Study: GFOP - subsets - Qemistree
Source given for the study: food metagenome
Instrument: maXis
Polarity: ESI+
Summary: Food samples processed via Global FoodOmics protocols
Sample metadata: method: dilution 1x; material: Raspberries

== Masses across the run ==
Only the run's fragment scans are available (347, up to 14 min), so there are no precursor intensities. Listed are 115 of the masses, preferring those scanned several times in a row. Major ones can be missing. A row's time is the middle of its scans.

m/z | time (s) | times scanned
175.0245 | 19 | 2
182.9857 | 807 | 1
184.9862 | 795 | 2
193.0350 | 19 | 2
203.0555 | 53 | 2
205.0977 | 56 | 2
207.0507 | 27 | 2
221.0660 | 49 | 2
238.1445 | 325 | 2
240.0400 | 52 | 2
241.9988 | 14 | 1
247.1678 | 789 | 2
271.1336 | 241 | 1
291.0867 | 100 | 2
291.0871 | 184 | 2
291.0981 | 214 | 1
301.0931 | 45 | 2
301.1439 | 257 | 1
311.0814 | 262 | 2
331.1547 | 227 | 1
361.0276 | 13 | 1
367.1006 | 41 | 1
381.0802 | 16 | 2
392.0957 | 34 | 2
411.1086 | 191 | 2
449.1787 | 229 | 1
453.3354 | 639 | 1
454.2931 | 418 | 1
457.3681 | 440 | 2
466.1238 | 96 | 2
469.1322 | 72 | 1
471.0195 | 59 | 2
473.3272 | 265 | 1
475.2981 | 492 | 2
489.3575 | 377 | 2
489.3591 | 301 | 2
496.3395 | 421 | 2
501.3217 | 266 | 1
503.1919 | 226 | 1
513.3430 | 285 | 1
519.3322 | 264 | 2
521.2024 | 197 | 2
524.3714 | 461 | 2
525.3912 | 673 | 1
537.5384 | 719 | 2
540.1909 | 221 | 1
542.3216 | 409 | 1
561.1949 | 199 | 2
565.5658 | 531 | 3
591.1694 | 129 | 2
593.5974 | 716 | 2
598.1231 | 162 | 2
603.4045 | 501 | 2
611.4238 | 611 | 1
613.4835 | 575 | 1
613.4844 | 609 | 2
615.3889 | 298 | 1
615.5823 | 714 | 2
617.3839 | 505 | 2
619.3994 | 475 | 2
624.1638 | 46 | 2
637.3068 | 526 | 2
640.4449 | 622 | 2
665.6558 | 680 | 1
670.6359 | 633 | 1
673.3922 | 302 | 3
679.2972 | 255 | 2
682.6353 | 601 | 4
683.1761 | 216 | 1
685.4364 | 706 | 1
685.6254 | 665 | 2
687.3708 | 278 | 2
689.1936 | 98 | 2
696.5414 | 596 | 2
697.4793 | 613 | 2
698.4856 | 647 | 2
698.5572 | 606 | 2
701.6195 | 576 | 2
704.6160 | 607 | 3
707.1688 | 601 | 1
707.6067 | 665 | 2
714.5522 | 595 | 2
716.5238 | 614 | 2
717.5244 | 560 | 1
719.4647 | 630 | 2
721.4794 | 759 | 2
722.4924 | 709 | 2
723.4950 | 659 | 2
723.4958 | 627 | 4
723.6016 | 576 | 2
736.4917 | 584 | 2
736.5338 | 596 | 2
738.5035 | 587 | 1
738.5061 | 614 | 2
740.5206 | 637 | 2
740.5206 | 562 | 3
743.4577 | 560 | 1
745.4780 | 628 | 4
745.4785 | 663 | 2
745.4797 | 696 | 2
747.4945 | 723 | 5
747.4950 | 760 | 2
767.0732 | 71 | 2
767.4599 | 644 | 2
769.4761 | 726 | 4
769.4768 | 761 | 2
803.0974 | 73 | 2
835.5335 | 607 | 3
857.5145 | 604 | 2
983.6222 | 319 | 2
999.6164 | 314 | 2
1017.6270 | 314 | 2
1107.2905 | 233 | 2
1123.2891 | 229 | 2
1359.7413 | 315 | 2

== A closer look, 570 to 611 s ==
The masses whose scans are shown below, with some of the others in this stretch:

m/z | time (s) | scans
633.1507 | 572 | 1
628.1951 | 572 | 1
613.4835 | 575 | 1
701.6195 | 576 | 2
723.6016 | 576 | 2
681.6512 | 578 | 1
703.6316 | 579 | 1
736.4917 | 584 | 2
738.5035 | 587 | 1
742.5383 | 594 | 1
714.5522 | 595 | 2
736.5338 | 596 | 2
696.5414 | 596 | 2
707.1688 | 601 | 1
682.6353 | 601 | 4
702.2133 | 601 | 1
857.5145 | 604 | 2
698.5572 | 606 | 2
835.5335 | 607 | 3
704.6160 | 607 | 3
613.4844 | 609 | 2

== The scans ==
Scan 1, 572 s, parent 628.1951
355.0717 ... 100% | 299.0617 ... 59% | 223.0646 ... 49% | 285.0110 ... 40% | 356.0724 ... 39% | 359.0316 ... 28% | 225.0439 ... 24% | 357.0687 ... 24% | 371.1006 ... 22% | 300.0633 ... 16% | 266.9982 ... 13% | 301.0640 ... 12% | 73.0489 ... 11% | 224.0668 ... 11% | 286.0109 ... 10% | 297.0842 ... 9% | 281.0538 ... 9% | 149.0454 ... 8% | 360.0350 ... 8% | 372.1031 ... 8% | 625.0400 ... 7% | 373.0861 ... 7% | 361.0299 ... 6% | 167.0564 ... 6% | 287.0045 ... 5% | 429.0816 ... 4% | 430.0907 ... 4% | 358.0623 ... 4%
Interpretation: Reads as siloxane background ion. Estimated probability 0.95.

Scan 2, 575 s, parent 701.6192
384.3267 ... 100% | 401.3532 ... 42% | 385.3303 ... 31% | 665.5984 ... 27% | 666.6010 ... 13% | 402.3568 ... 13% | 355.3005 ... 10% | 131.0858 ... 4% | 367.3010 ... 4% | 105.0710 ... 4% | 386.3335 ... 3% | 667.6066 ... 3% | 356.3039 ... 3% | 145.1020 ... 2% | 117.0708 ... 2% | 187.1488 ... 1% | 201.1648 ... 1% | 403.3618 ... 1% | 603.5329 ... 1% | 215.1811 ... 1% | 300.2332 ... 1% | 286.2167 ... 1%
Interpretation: Ion formula probably C44H81N2O4+. Estimated probability 0.67.
Candidates for C44H80N2O4 [M+H]+, with the chance of each: 28% CCCCCCC(O)CCCCCCCCCCC(=O)NCc1cccc(CNC(=O)CCCCCCCCCCC(O)CCCCCC)c1 | 17% CCCCCCC(O)CCCCCCCCCCC(=O)NCc1ccc(CNC(=O)CCCCCCCCCCC(O)CCCCCC)cc1 | 3% CCCCCCCC(O)CCCCCCCCCC(=O)NCc1cccc(CNC(=O)CCCCCCCCCC(O)CCCCCCC)c1 | 52% none of these
Peak formulas, by exact mass: 131.0858 C10H11+ | 355.3005 C25H39O+ | 384.3267 C26H42NO+ | 401.3532 C26H45N2O+ | 665.5984 C44H77N2O2+ (2 H2O lost)

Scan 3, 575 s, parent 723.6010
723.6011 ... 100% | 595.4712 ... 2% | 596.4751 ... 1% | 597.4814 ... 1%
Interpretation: Ion formula probably C44H80N2NaO4+. Another ion of the same compound would help confirm this. Estimated probability 0.73.
Peak formulas, by exact mass: 595.4712 C37H64NaO4+ | 723.6011 C44H80N2NaO4+ precursor

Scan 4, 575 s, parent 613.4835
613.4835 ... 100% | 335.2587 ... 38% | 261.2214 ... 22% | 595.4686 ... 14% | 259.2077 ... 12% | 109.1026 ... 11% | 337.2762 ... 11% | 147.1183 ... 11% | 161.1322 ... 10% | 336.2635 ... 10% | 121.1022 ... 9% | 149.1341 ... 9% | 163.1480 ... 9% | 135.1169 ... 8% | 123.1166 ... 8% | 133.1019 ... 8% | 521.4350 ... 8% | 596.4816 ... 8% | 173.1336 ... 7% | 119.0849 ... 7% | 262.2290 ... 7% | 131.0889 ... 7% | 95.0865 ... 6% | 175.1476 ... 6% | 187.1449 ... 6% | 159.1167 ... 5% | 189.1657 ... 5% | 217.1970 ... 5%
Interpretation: Likely formula C39H64O5 ([M+H]+, ion C39H65O5+). Estimated probability 0.93. Likely class: Glycerolipids.
Peak formulas, by exact mass: 95.0865 C7H11+ | 121.1022 C9H13+ | 123.1166 C9H15+ | 133.1019 C10H13+ | 135.1169 C10H15+ | 147.1183 C11H15+ | 159.1167 C12H15+ | 161.1322 C12H17+ | 163.1480 C12H19+ | 173.1336 C13H17+ | 217.1970 C16H25+ | 259.2077 C18H27O+ | 261.2214 C18H29O+ | 262.2290 C18H30O+• | 335.2587 C21H35O3+ | 337.2762 C21H37O3+ | 521.4350 C36H57O2+ (C3H8O3 lost) | 596.4816 C39H64O4+• | 613.4835 C39H65O5+ precursor

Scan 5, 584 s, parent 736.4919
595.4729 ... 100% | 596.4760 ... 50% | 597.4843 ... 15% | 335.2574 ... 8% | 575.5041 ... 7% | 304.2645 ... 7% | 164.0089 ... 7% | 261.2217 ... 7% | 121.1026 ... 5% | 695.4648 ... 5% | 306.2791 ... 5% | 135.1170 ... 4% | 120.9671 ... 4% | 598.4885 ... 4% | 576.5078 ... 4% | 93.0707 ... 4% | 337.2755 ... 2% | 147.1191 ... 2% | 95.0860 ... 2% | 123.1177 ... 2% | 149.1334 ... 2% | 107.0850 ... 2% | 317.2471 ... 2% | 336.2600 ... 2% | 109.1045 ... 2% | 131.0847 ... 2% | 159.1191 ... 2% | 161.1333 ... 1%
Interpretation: Fragments are those of a phosphatidylethanolamine. Mass fits PE 36:6, C41H70NO8P, as [M+H]+.
Peak formulas, by exact mass: 121.1026 C9H13+ | 135.1170 C10H15+ | 261.2217 C18H29O+ | 304.2645 C20H34NO+ | 306.2791 C20H36NO+ | 575.5041 C37H67O4+ | 695.4648 C39H68O8P+ (C2H3N lost)

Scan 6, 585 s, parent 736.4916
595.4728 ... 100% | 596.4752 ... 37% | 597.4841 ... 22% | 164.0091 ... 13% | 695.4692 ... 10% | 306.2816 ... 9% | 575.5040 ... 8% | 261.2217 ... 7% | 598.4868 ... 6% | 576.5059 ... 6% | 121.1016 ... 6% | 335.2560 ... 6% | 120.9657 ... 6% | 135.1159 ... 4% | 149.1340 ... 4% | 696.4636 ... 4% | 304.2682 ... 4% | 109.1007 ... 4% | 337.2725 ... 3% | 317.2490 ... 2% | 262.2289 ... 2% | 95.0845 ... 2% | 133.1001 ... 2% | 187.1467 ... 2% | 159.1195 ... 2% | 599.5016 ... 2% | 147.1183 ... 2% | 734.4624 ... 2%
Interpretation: Lipid: PE 36:6 (C41H70NO8P, [M+H]+). Only the total of carbons and double bonds is known.
Peak formulas, by exact mass: 121.1016 C9H13+ | 261.2217 C18H29O+ | 306.2816 C20H36NO+ | 575.5040 C37H67O4+ | 695.4692 C39H68O8P+ (C2H3N lost)

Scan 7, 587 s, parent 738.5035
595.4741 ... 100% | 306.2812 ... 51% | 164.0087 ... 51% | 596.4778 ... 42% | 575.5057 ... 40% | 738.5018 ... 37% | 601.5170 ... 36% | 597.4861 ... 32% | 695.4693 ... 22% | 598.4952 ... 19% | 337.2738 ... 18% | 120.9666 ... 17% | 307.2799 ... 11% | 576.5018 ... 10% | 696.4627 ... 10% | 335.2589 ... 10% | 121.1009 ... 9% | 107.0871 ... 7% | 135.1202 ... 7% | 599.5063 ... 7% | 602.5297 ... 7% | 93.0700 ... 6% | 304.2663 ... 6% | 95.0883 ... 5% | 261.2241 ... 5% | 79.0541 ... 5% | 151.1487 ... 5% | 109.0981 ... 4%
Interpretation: Probably PE 34:2, C39H74NO8P, as [M+Na]+. Estimated probability 0.88.
Peak formulas, by exact mass: 79.0541 C6H7+ | 93.0700 C7H9+ | 121.1009 C9H13+ | 151.1487 C11H19+ | 164.0087 C2H8NNaO4P+ | 304.2663 C20H34NO+ | 306.2812 C20H36NO+ | 597.4861 C37H66NaO4+ | 601.5170 C37H70NaO4+ | 602.5297 C35H73NO4P+ | 695.4693 C37H69NaO8P+ (C2H5N lost) | 696.4627 C36H68NNaO8P+ (C3H6 lost) | 738.5018 C39H74NNaO8P+ precursor

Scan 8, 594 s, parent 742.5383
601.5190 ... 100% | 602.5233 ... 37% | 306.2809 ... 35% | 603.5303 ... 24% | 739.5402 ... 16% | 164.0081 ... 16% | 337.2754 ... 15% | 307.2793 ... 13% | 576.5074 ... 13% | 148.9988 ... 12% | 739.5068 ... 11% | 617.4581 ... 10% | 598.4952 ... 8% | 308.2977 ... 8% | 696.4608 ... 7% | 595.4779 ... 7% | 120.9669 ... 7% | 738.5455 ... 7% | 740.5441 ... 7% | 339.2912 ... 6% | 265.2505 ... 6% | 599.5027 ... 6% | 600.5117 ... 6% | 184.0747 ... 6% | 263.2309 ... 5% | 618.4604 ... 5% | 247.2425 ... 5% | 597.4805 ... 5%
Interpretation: The ion is C41H77NO8P+. Estimated probability 0.99.
Peak formulas, by exact mass: 184.0747 C5H15NO4P+ | 247.2425 C18H31+ | 306.2809 C20H36NO+ | 308.2977 C20H38NO+ | 337.2754 C21H37O3+ | 339.2912 C21H39O3+ | 595.4779 C39H63O4+ | 598.4952 C35H69NO4P+ | 599.5027 C39H67O4+ | 600.5117 C35H71NO4P+ | 601.5190 C39H69O4+ | 617.4581 C34H66O7P+

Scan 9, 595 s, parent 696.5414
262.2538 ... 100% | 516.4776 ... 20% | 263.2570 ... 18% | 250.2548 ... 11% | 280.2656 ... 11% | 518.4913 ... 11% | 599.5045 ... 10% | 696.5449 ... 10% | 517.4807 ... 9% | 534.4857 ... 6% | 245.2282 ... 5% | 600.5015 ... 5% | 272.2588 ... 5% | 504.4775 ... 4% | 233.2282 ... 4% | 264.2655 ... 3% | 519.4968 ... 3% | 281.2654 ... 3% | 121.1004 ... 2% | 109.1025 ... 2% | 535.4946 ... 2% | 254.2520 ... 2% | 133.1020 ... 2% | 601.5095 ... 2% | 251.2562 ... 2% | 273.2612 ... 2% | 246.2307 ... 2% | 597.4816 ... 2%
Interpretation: Likely formula C40H73NO8 ([M+H]+, ion C40H74NO8+). Estimated probability 0.98. Likely class: Sphingolipids.
Peak formulas, by exact mass: 233.2282 C17H29+ | 245.2282 C18H29+ | 250.2548 C17H32N+ | 262.2538 C18H32N+ | 272.2588 C16H34NO2+ | 280.2656 C18H34NO+ | 504.4775 C33H62NO2+ | 516.4776 C34H62NO2+ | 599.5045 C39H67O4+ | 600.5015 C38H66NO4+ | 696.5449 C40H74NO8+ precursor

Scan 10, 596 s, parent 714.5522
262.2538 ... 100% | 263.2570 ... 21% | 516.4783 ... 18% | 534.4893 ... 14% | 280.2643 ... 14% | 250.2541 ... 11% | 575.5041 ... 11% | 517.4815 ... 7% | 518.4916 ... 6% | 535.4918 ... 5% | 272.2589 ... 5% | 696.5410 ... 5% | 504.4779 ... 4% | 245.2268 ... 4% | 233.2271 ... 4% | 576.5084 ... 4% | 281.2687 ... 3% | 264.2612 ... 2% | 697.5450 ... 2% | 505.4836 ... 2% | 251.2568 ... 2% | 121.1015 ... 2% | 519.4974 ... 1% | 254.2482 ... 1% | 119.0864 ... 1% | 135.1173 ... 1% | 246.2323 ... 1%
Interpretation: Tentatively the lipid HexCer 34:2;O3 (C40H75NO9, [M+H]+). Estimated probability 0.53.
Peak formulas, by exact mass: 245.2268 C18H29+ | 250.2541 C17H32N+ | 262.2538 C18H32N+ | 272.2589 C16H34NO2+ | 280.2643 C18H34NO+ | 504.4779 C33H62NO2+ | 516.4783 C34H62NO2+ | 534.4893 C34H64NO3+ | 575.5041 C37H67O4+ | 696.5410 C40H74NO8+ (H2O lost)

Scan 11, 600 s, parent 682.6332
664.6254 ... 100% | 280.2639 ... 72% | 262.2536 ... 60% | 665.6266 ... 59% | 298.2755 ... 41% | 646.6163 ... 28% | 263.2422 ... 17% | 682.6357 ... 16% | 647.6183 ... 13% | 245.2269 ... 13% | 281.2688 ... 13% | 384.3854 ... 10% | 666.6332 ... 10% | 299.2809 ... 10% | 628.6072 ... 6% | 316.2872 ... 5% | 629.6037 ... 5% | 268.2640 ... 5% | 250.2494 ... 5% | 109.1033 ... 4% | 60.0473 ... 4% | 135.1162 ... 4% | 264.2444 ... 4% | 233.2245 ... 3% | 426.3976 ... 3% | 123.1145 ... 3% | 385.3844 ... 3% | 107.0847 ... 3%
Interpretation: Likely formula C42H83NO5 ([M+H]+, ion C42H84NO5+). Estimated probability 0.99. Likely class: Sphingolipids.
Peak formulas, by exact mass: 245.2269 C18H29+ | 262.2536 C18H32N+ | 268.2640 C17H34NO+ | 280.2639 C18H34NO+ | 298.2755 C18H36NO2+ | 316.2872 C18H38NO3+ | 384.3854 C24H50NO2+ | 628.6072 C42H78NO2+ (3 H2O lost) | 646.6163 C42H80NO3+ (2 H2O lost) | 664.6254 C42H82NO4+ (H2O lost) | 682.6357 C42H84NO5+ precursor

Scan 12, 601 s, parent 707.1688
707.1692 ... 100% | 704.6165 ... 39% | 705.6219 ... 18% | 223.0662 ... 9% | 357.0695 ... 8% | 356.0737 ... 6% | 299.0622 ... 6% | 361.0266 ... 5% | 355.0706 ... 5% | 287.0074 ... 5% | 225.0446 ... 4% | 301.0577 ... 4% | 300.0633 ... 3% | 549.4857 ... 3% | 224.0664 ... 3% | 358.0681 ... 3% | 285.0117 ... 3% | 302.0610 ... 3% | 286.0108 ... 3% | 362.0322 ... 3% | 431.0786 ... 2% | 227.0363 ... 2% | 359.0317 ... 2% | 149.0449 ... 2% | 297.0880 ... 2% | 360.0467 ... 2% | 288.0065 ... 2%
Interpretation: Reads as siloxane background ion. This scan alone may not settle the call. Estimated probability 0.93.

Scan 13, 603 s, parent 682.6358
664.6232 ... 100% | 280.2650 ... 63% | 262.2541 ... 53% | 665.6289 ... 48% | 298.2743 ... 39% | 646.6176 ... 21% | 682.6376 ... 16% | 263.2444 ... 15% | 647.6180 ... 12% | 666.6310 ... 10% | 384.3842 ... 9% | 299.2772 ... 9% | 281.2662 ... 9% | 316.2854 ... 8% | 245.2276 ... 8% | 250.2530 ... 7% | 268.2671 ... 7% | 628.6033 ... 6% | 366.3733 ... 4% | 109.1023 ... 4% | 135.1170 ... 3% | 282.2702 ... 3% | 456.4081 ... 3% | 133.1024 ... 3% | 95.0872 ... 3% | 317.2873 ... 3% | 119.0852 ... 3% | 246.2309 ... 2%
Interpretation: Likely formula C42H83NO5 ([M+H]+, ion C42H84NO5+). Estimated probability 0.99. Likely class: Sphingolipids.
Peak formulas, by exact mass: 245.2276 C18H29+ | 250.2530 C17H32N+ | 262.2541 C18H32N+ | 280.2650 C18H34NO+ | 298.2743 C18H36NO2+ | 316.2854 C18H38NO3+ | 366.3733 C24H48NO+ | 384.3842 C24H50NO2+ | 628.6033 C42H78NO2+ (3 H2O lost) | 646.6176 C42H80NO3+ (2 H2O lost) | 664.6232 C42H82NO4+ (H2O lost) | 682.6376 C42H84NO5+ precursor

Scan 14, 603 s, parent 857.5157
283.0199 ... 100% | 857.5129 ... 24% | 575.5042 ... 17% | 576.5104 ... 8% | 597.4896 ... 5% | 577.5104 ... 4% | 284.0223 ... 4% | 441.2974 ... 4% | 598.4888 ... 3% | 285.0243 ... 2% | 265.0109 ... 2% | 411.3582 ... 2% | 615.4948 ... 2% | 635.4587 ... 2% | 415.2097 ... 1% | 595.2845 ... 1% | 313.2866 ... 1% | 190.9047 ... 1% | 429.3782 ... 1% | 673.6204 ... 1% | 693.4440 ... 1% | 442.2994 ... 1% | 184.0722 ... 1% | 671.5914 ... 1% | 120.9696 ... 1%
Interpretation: Likely formula C43H79O13P ([M+Na]+, ion C43H79NaO13P+). Estimated probability 0.98.
Peak formulas, by exact mass: 283.0199 C6H13NaO9P+ | 857.5129 C43H79NaO13P+ precursor

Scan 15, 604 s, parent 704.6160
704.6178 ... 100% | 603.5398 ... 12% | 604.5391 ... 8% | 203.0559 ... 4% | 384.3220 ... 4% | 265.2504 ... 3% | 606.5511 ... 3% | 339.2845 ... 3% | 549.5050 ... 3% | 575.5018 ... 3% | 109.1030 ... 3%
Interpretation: Lipid Cer 42:1;O4 (C42H83NO5, [M+Na]+); chains and positions are not fixed. Another ion of the same compound would help confirm this. Estimated probability 0.91.
Peak formulas, by exact mass: 265.2504 C16H34NaO+ | 549.5050 C39H65O+ | 575.5018 C35H68NaO4+ | 603.5398 C39H71O4+ | 606.5511 C38H72NO4+ | 704.6178 C42H83NNaO5+ precursor

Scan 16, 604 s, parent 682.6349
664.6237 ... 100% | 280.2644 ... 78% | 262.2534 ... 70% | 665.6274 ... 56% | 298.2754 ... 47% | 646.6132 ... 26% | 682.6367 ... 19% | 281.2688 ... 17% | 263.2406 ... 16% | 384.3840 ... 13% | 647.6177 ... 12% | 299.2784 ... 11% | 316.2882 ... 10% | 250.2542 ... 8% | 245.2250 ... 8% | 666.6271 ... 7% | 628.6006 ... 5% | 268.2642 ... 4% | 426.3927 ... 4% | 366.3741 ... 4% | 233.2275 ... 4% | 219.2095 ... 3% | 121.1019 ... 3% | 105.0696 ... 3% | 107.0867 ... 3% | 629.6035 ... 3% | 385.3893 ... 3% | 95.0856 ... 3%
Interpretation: Likely formula C42H83NO5 ([M+H]+, ion C42H84NO5+). Estimated probability 0.99.
Peak formulas, by exact mass: 250.2542 C17H32N+ | 262.2534 C18H32N+ | 268.2642 C17H34NO+ | 280.2644 C18H34NO+ | 298.2754 C18H36NO2+ | 366.3741 C24H48NO+ | 384.3840 C24H50NO2+ | 646.6132 C42H80NO3+ (2 H2O lost) | 664.6237 C42H82NO4+ (H2O lost) | 682.6367 C42H84NO5+ precursor

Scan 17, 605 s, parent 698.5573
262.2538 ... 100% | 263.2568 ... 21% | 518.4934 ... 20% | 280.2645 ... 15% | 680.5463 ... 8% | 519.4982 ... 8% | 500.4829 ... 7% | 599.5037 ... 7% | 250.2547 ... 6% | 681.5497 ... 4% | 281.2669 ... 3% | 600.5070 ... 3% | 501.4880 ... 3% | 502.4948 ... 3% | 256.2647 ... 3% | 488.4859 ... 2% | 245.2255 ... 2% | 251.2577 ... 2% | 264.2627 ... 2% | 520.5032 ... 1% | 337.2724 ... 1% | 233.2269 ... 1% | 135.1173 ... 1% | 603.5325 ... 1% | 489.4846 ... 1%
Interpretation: Likely formula C40H75NO8 ([M+H]+, ion C40H76NO8+). Estimated probability 0.99.
Peak formulas, by exact mass: 250.2547 C17H32N+ | 262.2538 C18H32N+ | 280.2645 C18H34NO+ | 500.4829 C34H62NO+ | 518.4934 C34H64NO2+ | 599.5037 C39H67O4+ | 680.5463 C40H74NO7+ (H2O lost)

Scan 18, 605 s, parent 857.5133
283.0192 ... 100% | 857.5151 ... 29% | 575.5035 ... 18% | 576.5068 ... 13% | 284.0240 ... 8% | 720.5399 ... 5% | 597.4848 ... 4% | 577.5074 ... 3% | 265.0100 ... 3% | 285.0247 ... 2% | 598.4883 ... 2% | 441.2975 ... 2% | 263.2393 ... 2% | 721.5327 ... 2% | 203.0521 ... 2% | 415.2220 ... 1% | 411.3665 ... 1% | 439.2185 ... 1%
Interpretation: Likely formula C43H79O13P ([M+Na]+, ion C43H79NaO13P+). Estimated probability 0.99. Likely class: Glycerophospholipids.
Peak formulas, by exact mass: 283.0192 C6H13NaO9P+ | 857.5151 C43H79NaO13P+ precursor

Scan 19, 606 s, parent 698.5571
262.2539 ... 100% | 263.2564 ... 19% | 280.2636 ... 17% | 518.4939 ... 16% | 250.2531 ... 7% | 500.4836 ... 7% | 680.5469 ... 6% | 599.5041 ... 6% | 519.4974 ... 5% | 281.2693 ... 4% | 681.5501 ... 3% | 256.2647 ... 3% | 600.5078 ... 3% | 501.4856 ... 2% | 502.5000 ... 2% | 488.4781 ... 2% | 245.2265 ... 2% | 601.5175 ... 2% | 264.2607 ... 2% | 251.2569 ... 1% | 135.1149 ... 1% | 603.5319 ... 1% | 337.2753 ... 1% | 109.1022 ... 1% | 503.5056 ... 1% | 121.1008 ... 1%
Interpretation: Likely formula C40H75NO8 ([M+H]+, ion C40H76NO8+). Estimated probability 0.99. Likely class: Sphingolipids.
Peak formulas, by exact mass: 250.2531 C17H32N+ | 262.2539 C18H32N+ | 280.2636 C18H34NO+ | 500.4836 C34H62NO+ | 518.4939 C34H64NO2+ | 599.5041 C39H67O4+ | 680.5469 C40H74NO7+ (H2O lost)

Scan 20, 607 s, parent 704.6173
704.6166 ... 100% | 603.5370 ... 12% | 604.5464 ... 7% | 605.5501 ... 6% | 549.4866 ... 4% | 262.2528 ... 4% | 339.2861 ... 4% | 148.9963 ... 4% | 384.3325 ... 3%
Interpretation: Lipid Cer 42:1;O4 (C42H83NO5, [M+Na]+); chains and positions are not fixed. Another ion of the same compound would help confirm this. Estimated probability 0.90.
Peak formulas, by exact mass: 549.4866 C33H66NaO4+ | 704.6166 C42H83NNaO5+ precursor

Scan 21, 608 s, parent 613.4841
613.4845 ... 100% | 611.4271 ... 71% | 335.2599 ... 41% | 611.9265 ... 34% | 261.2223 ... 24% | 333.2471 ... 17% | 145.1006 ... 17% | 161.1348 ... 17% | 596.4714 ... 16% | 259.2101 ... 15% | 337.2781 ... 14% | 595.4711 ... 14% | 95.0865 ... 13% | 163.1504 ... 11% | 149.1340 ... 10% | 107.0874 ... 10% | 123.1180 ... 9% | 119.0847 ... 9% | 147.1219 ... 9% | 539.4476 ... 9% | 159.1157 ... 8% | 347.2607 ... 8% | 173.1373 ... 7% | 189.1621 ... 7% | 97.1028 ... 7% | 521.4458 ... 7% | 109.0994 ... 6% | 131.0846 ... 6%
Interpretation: The ion is C39H65O5+. This scan alone may not settle the call.

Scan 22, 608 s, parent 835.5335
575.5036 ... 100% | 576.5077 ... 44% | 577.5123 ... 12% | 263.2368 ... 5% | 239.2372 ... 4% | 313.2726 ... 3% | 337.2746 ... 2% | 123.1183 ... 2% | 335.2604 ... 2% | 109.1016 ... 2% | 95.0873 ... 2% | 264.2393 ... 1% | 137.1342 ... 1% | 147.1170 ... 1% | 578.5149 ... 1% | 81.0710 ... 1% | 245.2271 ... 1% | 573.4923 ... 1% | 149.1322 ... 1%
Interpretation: Elutes with scan 14, and together they fit one molecule, C43H79O13P, as [M+Na]+ there and [M+H]+ here. Tentatively the lipid PI 34:2 (C43H79O13P, [M+H]+). Estimated probability 0.64.
Peak formulas, by exact mass: 239.2372 C16H31O+ | 263.2368 C18H31O+ | 575.5036 C37H67O4+

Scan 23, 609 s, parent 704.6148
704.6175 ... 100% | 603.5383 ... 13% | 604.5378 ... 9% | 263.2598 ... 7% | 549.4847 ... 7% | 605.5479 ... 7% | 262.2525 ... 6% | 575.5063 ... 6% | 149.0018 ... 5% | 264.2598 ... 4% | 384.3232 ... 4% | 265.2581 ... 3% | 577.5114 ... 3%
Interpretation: Tentatively the lipid Cer 42:1;O4 (C42H83NO5, [M+Na]+). Another ion of the same compound would help confirm this. Estimated probability 0.67.
Peak formulas, by exact mass: 549.4847 C33H66NaO4+ | 575.5063 C35H68NaO4+ | 605.5479 C37H74NaO4+ (C5H9NO lost) | 704.6175 C42H83NNaO5+ precursor

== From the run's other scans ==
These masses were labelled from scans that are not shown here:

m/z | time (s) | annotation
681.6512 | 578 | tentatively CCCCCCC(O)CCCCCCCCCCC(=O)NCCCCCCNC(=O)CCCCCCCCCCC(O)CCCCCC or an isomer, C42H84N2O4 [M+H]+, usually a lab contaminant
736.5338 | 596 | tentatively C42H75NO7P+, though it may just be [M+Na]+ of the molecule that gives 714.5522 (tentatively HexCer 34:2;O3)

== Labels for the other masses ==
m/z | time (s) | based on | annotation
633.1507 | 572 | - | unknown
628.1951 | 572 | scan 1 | probably a siloxane background ion
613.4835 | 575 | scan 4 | probably C39H64O5 [M+H]+
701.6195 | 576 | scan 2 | tentatively C44H81N2O4+
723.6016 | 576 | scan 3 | tentatively C44H80N2NaO4+
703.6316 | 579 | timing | probably [M+Na]+ of the molecule that gives 681.6512 (C42H84N2O4), usually a lab contaminant
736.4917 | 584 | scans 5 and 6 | PE 36:6, C41H70NO8P [M+H]+
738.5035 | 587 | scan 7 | likely PE 34:2, C39H74NO8P [M+Na]+
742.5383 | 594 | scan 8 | C41H77NO8P+
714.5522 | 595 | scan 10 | tentatively HexCer 34:2;O3, C40H75NO9 [M+H]+
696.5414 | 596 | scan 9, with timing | probably [M+H-H2O]+ of the molecule that gives 714.5522 (tentatively HexCer 34:2;O3)
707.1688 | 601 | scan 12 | probably a siloxane background ion
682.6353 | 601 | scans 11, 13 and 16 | probably C42H83NO5 [M+H]+
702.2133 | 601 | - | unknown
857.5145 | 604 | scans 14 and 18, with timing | probably [M+Na]+ of the molecule that gives 835.5335 (tentatively PI 34:2)
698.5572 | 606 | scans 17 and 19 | probably C40H75NO8 [M+H]+
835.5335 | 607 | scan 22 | tentatively PI 34:2, C43H79O13P [M+H]+
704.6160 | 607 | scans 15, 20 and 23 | likely Cer 42:1;O4, C42H83NO5 [M+Na]+
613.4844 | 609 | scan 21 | probably C39H65O5+

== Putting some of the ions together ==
- At 578 s, 2 masses probably come from one molecule, tentatively CCCCCCC(O)CCCCCCCCCCC(=O)NCCCCCCNC(=O)CCCCCCCCCCC(O)CCCCCC or an isomer (C42H84N2O4), usually a lab contaminant: 681.6512 [M+H]+ and 703.6316 [M+Na]+.
- At 595 s, 2 masses probably come from one molecule, tentatively HexCer 34:2;O3 (C40H75NO9): 714.5522 [M+H]+ and 696.5414 [M+H-H2O]+.
- At 607 s, 2 masses probably come from one molecule, tentatively PI 34:2 (C43H79O13P): 835.5335 [M+H]+ and 857.5145 [M+Na]+.